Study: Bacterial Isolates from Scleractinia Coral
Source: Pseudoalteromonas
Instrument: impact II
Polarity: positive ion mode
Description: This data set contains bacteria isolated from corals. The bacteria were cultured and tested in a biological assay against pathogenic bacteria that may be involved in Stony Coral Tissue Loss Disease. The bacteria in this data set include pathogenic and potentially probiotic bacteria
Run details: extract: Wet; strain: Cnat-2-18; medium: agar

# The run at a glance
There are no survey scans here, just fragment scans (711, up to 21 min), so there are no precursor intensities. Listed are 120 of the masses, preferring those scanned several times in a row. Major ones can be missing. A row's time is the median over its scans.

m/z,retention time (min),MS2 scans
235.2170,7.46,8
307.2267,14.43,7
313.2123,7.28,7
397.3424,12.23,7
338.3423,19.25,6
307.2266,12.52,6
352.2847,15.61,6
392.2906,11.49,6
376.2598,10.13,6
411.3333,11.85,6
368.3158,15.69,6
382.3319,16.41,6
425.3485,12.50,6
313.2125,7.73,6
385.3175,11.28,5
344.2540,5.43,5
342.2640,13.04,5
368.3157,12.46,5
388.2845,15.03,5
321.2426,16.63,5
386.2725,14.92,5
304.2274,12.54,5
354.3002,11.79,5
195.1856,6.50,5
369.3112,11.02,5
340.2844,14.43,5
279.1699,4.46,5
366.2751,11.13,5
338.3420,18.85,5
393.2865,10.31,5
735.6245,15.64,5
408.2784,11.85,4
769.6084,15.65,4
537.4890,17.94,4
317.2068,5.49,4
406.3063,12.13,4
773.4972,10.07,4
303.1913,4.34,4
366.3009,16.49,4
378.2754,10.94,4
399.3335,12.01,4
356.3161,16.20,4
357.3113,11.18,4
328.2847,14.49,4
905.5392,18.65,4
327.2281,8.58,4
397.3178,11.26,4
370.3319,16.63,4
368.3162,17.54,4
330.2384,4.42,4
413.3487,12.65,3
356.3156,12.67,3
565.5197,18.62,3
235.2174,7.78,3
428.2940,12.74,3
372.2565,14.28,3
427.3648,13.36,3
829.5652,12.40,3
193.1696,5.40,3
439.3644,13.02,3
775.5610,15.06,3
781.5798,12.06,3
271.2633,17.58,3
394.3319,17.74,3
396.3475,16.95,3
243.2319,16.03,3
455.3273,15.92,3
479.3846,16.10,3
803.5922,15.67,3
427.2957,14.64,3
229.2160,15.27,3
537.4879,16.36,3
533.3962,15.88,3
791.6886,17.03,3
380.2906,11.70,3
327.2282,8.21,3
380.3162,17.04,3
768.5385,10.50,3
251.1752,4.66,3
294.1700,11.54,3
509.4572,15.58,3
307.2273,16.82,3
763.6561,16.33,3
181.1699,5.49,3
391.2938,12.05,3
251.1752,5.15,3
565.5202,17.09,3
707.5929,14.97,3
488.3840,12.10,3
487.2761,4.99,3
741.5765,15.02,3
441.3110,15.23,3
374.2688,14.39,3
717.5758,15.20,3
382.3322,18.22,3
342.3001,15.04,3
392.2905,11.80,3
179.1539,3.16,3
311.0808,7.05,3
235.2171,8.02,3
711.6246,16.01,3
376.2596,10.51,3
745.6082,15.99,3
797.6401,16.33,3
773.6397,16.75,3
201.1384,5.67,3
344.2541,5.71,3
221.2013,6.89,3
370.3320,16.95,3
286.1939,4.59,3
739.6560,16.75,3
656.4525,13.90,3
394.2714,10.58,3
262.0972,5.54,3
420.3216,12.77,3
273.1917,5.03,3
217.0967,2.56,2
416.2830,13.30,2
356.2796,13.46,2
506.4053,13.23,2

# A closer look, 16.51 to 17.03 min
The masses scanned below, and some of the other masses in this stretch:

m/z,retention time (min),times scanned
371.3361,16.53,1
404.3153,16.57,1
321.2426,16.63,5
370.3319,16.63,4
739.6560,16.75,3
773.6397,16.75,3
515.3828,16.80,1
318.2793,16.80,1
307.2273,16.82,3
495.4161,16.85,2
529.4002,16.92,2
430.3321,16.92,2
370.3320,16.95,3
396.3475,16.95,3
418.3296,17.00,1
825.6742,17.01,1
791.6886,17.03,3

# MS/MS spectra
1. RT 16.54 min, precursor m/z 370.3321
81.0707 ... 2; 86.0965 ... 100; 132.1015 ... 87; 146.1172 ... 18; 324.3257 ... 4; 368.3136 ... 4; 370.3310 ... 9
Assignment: Ion C22H44NO3+, likely [M+H]+ of C22H43NO3; structure open. Class: Carboxylic acids and derivatives.

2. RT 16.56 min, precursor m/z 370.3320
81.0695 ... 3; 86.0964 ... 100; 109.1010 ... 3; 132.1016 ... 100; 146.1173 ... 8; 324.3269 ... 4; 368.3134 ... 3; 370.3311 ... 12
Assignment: Ion C22H44NO3+, likely [M+H]+ of C22H43NO3; structure open. Class: Carboxylic acids and derivatives.

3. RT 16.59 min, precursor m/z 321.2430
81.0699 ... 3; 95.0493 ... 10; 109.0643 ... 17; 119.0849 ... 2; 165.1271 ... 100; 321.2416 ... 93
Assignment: Ion formula C20H33O3+; adduct and structure open.
Possible structures for C20H32O3 [M+H]+ (probability): methyl (E)-9-(3-methyl-5-pentylfuran-2-yl)non-8-enoate, CCCCCc1cc(C)c(C=CCCCCCCC(=O)OC)o1, p=0.48 | 6-Oxocativic acid, CC1=CC(=O)C2C(C)(C)CCCC2(C)C1CCC(C)CC(=O)O, p=0.06 | other, p=0.46

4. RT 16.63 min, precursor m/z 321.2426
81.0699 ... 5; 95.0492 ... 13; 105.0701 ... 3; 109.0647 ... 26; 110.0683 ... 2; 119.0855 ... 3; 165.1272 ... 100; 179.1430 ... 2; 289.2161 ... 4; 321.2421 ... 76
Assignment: Ion formula C20H33O3+; adduct and structure open.

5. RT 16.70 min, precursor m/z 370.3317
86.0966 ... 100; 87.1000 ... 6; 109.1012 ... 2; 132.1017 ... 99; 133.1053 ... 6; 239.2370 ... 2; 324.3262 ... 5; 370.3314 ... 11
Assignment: Level 3: related to the [M+H]+ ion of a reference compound, CCCCCCCCCCCCCCCCC(=O)NC(CC(C)C)C(=O)O, with -CH2 (-14.0157 Da). Likely C22H43NO3, observed as [M+H]+. Suggests one CH2 fewer (demethylated form or lower homolog).

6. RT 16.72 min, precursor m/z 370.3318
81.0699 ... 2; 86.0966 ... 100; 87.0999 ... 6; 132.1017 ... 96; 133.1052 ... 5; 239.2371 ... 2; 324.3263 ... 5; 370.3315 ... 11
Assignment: Assigned product ions: 239.2371 C16H31O+, 132.1017 C6H14NO2+, 86.0966 C5H12N+. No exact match. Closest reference: a known compound, CCCCCCCCCCCCCCCCC(=O)NC(CC(C)C)C(=O)O ([M+H]+ 384.3472), shifted by -14.0157 (-CH2). So [M+H]+ of C22H43NO3. Likely change: one CH2 fewer (demethylated form or lower homolog).

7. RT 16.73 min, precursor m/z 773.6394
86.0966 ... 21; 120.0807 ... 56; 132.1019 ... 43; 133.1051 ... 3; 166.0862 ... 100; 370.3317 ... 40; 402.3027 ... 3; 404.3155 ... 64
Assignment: Small ions: 132.1019 C6H14NO2+, 120.0807 C8H10N+, 86.0966 C5H12N+. Often a marker: 120.0807 (phenylalanine immonium), 86.0966 (leucine or isoleucine immonium); isomers are possible. No confident formula. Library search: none.

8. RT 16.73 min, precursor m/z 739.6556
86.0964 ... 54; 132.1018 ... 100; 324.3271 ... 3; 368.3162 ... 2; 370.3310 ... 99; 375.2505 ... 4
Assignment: Assigned ions: 370.3310 C22H44NO3+, 132.1018 C6H14NO2+, 86.0964 C5H12N+. Ion formula C44H87N2O6+; adduct and structure open. Class: Carboxylic acids and derivatives.

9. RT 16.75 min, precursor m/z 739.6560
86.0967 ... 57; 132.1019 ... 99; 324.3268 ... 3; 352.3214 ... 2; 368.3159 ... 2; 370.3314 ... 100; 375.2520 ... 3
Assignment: Ion formula C44H87N2O6+; adduct and structure open. Class: Carboxylic acids and derivatives.

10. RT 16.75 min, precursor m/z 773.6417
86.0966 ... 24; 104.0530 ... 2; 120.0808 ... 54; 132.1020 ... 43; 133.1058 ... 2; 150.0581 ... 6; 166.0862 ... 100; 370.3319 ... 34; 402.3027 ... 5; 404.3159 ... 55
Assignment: Small ions: 132.1020 C6H14NO2+, 120.0808 C8H10N+, 86.0966 C5H12N+. Often a marker: 120.0808 (phenylalanine immonium), 86.0966 (leucine or isoleucine immonium); isomers are possible. No confident formula. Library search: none.

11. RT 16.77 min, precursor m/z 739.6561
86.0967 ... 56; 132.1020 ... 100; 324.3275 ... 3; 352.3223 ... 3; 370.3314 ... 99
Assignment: Ion formula C44H87N2O6+; adduct and structure open.

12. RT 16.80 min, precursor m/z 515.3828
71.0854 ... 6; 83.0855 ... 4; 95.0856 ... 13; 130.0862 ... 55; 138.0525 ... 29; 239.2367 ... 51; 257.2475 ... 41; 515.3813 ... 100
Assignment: Small ions: 130.0862 C6H12NO2+, 95.0856 C7H11+, 83.0855 C6H11+, 71.0854 C5H11+. No confident formula. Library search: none.

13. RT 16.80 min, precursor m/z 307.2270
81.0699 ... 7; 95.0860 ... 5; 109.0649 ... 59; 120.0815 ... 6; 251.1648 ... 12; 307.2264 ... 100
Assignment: Mass differences fit C4H8 to 251.1648. Tentative composition C19H31O3+.

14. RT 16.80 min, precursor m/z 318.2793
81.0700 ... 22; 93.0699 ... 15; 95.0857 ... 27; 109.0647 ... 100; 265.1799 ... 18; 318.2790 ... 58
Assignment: Assigned product ions: 109.0647 C7H9O+, 95.0857 C7H11+, 93.0699 C7H9+, 81.0700 C6H9+. Ion formula C21H36NO+; adduct and structure open.

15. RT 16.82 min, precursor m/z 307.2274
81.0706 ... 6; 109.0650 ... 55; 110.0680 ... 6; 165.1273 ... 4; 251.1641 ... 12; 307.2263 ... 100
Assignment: Fragments: 251.1641 C15H23O3+, 165.1273 C11H17O+, 109.0650 C7H9O+, 81.0706 C6H9+. Ion formula C19H31O3+; adduct and structure open.

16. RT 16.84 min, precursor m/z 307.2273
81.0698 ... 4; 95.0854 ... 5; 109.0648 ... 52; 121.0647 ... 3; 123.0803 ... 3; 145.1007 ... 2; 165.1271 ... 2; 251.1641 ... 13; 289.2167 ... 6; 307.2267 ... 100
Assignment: Ion formula C19H31O3+; adduct and structure open.

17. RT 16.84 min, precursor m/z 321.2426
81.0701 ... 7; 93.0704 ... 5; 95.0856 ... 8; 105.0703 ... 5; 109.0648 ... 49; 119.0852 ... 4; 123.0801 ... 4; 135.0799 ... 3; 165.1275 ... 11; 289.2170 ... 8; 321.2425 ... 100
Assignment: Fragments: 165.1275 C11H17O+, 109.0648 C7H9O+. Ion formula C20H33O3+; adduct and structure open.

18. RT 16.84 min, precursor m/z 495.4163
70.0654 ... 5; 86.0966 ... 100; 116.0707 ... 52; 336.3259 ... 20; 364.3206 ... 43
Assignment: Peaks explained: 364.3206 C23H42NO2+, 336.3259 C22H42NO+, 116.0707 C5H10NO2+, 86.0966 C5H12N+, 70.0654 C4H8N+. Ion C29H55N2O4+, likely [M+H]+ of C29H54N2O4; structure open.

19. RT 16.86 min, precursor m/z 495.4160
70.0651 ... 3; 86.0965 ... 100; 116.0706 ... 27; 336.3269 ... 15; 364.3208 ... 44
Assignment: Ion C29H55N2O4+, likely [M+H]+ of C29H54N2O4; structure open.

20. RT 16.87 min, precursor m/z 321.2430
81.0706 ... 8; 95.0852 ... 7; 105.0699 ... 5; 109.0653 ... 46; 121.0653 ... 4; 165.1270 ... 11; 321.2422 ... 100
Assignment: Peaks explained: 165.1270 C11H17O+, 109.0653 C7H9O+, 81.0706 C6H9+. Ion C20H33O3+, likely [M+H]+ of C20H32O3; structure open.

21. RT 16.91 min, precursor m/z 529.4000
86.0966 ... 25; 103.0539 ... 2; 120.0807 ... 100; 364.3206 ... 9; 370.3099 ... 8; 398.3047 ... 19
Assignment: Assigned product ions: 120.0807 C8H10N+, 86.0966 C5H12N+. Ion formula C32H53N2O4+; adduct and structure open.

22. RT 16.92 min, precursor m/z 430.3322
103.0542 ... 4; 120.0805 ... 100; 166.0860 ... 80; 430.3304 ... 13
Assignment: Ion C27H44NO3+, likely [M+H]+ of C27H43NO3; structure open.

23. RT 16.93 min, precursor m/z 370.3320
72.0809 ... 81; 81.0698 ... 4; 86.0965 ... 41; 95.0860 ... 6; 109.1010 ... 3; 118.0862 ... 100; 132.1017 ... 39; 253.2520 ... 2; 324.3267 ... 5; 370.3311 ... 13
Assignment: Fragments: 324.3267 C21H42NO+, 132.1017 C6H14NO2+, 118.0862 C5H12NO2+, 95.0860 C7H11+, 86.0965 C5H12N+, 72.0809 C4H10N+. Ion C22H44NO3+, likely [M+H]+ of C22H43NO3; structure open. Class: Carboxylic acids and derivatives.
Possible structures for C22H43NO3 [M+H]+ (probability): 2-(heptadecanoylamino)pentanoic acid, CCCCCCCCCCCCCCCCC(=O)NC(CCC)C(=O)O, p=0.43 | other, p=0.57

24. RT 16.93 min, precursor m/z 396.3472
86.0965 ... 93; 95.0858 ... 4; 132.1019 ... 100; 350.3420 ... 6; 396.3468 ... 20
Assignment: Fragments: 350.3420 C23H44NO+, 132.1019 C6H14NO2+, 86.0965 C5H12N+. Ion C24H46NO3+, likely [M+H]+ of C24H45NO3; structure open.

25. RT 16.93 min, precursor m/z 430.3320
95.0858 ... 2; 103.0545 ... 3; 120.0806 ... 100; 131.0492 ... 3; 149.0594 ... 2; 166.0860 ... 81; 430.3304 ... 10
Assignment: Assigned product ions: 166.0860 C9H12NO2+, 120.0806 C8H10N+. Ion C27H44NO3+, likely [M+H]+ of C27H43NO3; structure open. Class: Carboxylic acids and derivatives.

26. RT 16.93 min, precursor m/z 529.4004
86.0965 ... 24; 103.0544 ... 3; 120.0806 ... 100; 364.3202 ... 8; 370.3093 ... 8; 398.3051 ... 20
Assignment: Ion formula C32H53N2O4+; adduct and structure open. Class: Carboxylic acids and derivatives.

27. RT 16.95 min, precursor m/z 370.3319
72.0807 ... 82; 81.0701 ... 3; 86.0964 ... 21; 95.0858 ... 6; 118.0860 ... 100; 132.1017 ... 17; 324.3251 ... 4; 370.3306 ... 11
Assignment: Ion C22H44NO3+, likely [M+H]+ of C22H43NO3; structure open.
Possible structures for C22H43NO3 [M+H]+ (probability): 2-(heptadecanoylamino)pentanoic acid, CCCCCCCCCCCCCCCCC(=O)NC(CCC)C(=O)O, p=0.43 | other, p=0.57

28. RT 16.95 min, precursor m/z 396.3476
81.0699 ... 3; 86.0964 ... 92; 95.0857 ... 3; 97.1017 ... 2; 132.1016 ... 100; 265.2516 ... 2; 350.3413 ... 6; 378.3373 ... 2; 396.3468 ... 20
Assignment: Ion formula C24H46NO3+; adduct and structure open. Class: Carboxylic acids and derivatives.

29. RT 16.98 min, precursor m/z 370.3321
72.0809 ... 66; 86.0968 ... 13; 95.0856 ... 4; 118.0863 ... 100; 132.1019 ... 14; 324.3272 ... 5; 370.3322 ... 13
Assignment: Ion C22H44NO3+, likely [M+H]+ of C22H43NO3; structure open.
Possible structures for C22H43NO3 [M+H]+ (probability): 2-(heptadecanoylamino)pentanoic acid, CCCCCCCCCCCCCCCCC(=O)NC(CCC)C(=O)O, p=0.43 | other, p=0.57

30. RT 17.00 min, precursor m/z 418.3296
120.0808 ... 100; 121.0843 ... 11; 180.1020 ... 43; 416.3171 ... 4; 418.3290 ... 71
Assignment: Elutes with scan 24, and the two masses fit one molecule, C24H45NO3, as [M+H]+ there and [M+Na]+ here. Likely the lipid FA 18:1 amide of leucine (C24H45NO3, [M+Na]+). This ion alone may not settle the call.

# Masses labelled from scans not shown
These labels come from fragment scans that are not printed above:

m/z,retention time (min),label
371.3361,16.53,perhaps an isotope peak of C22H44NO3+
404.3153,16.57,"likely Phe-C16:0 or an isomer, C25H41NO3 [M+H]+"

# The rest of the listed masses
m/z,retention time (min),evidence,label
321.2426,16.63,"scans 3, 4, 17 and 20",probably C20H32O3 [M+H]+
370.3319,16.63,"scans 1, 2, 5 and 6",probably C22H43NO3 [M+H]+
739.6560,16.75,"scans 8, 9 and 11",C44H87N2O6+
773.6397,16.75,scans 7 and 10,unlabelled
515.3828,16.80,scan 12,unlabelled
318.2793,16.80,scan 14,C21H36NO+
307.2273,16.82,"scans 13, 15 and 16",tentatively C19H31O3+
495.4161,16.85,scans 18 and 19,probably C29H54N2O4 [M+H]+
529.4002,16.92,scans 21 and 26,C32H53N2O4+
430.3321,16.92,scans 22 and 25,probably C27H43NO3 [M+H]+
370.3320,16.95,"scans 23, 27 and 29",probably C22H43NO3 [M+H]+
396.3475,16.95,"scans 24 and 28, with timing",probably [M+H]+ of the molecule that gives 418.3296 (likely FA 18:1 amide of leucine)
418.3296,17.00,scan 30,"likely FA 18:1 amide of leucine, C24H45NO3 [M+Na]+"
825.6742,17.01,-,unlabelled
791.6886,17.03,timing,probably [2M+H]+ of the molecule that gives 418.3296 (likely FA 18:1 amide of leucine)

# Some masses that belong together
- At 17.00 min, 3 masses probably come from one molecule, likely FA 18:1 amide of leucine (C24H45NO3): 418.3296 [M+Na]+, 396.3475 [M+H]+ and 791.6886 [2M+H]+.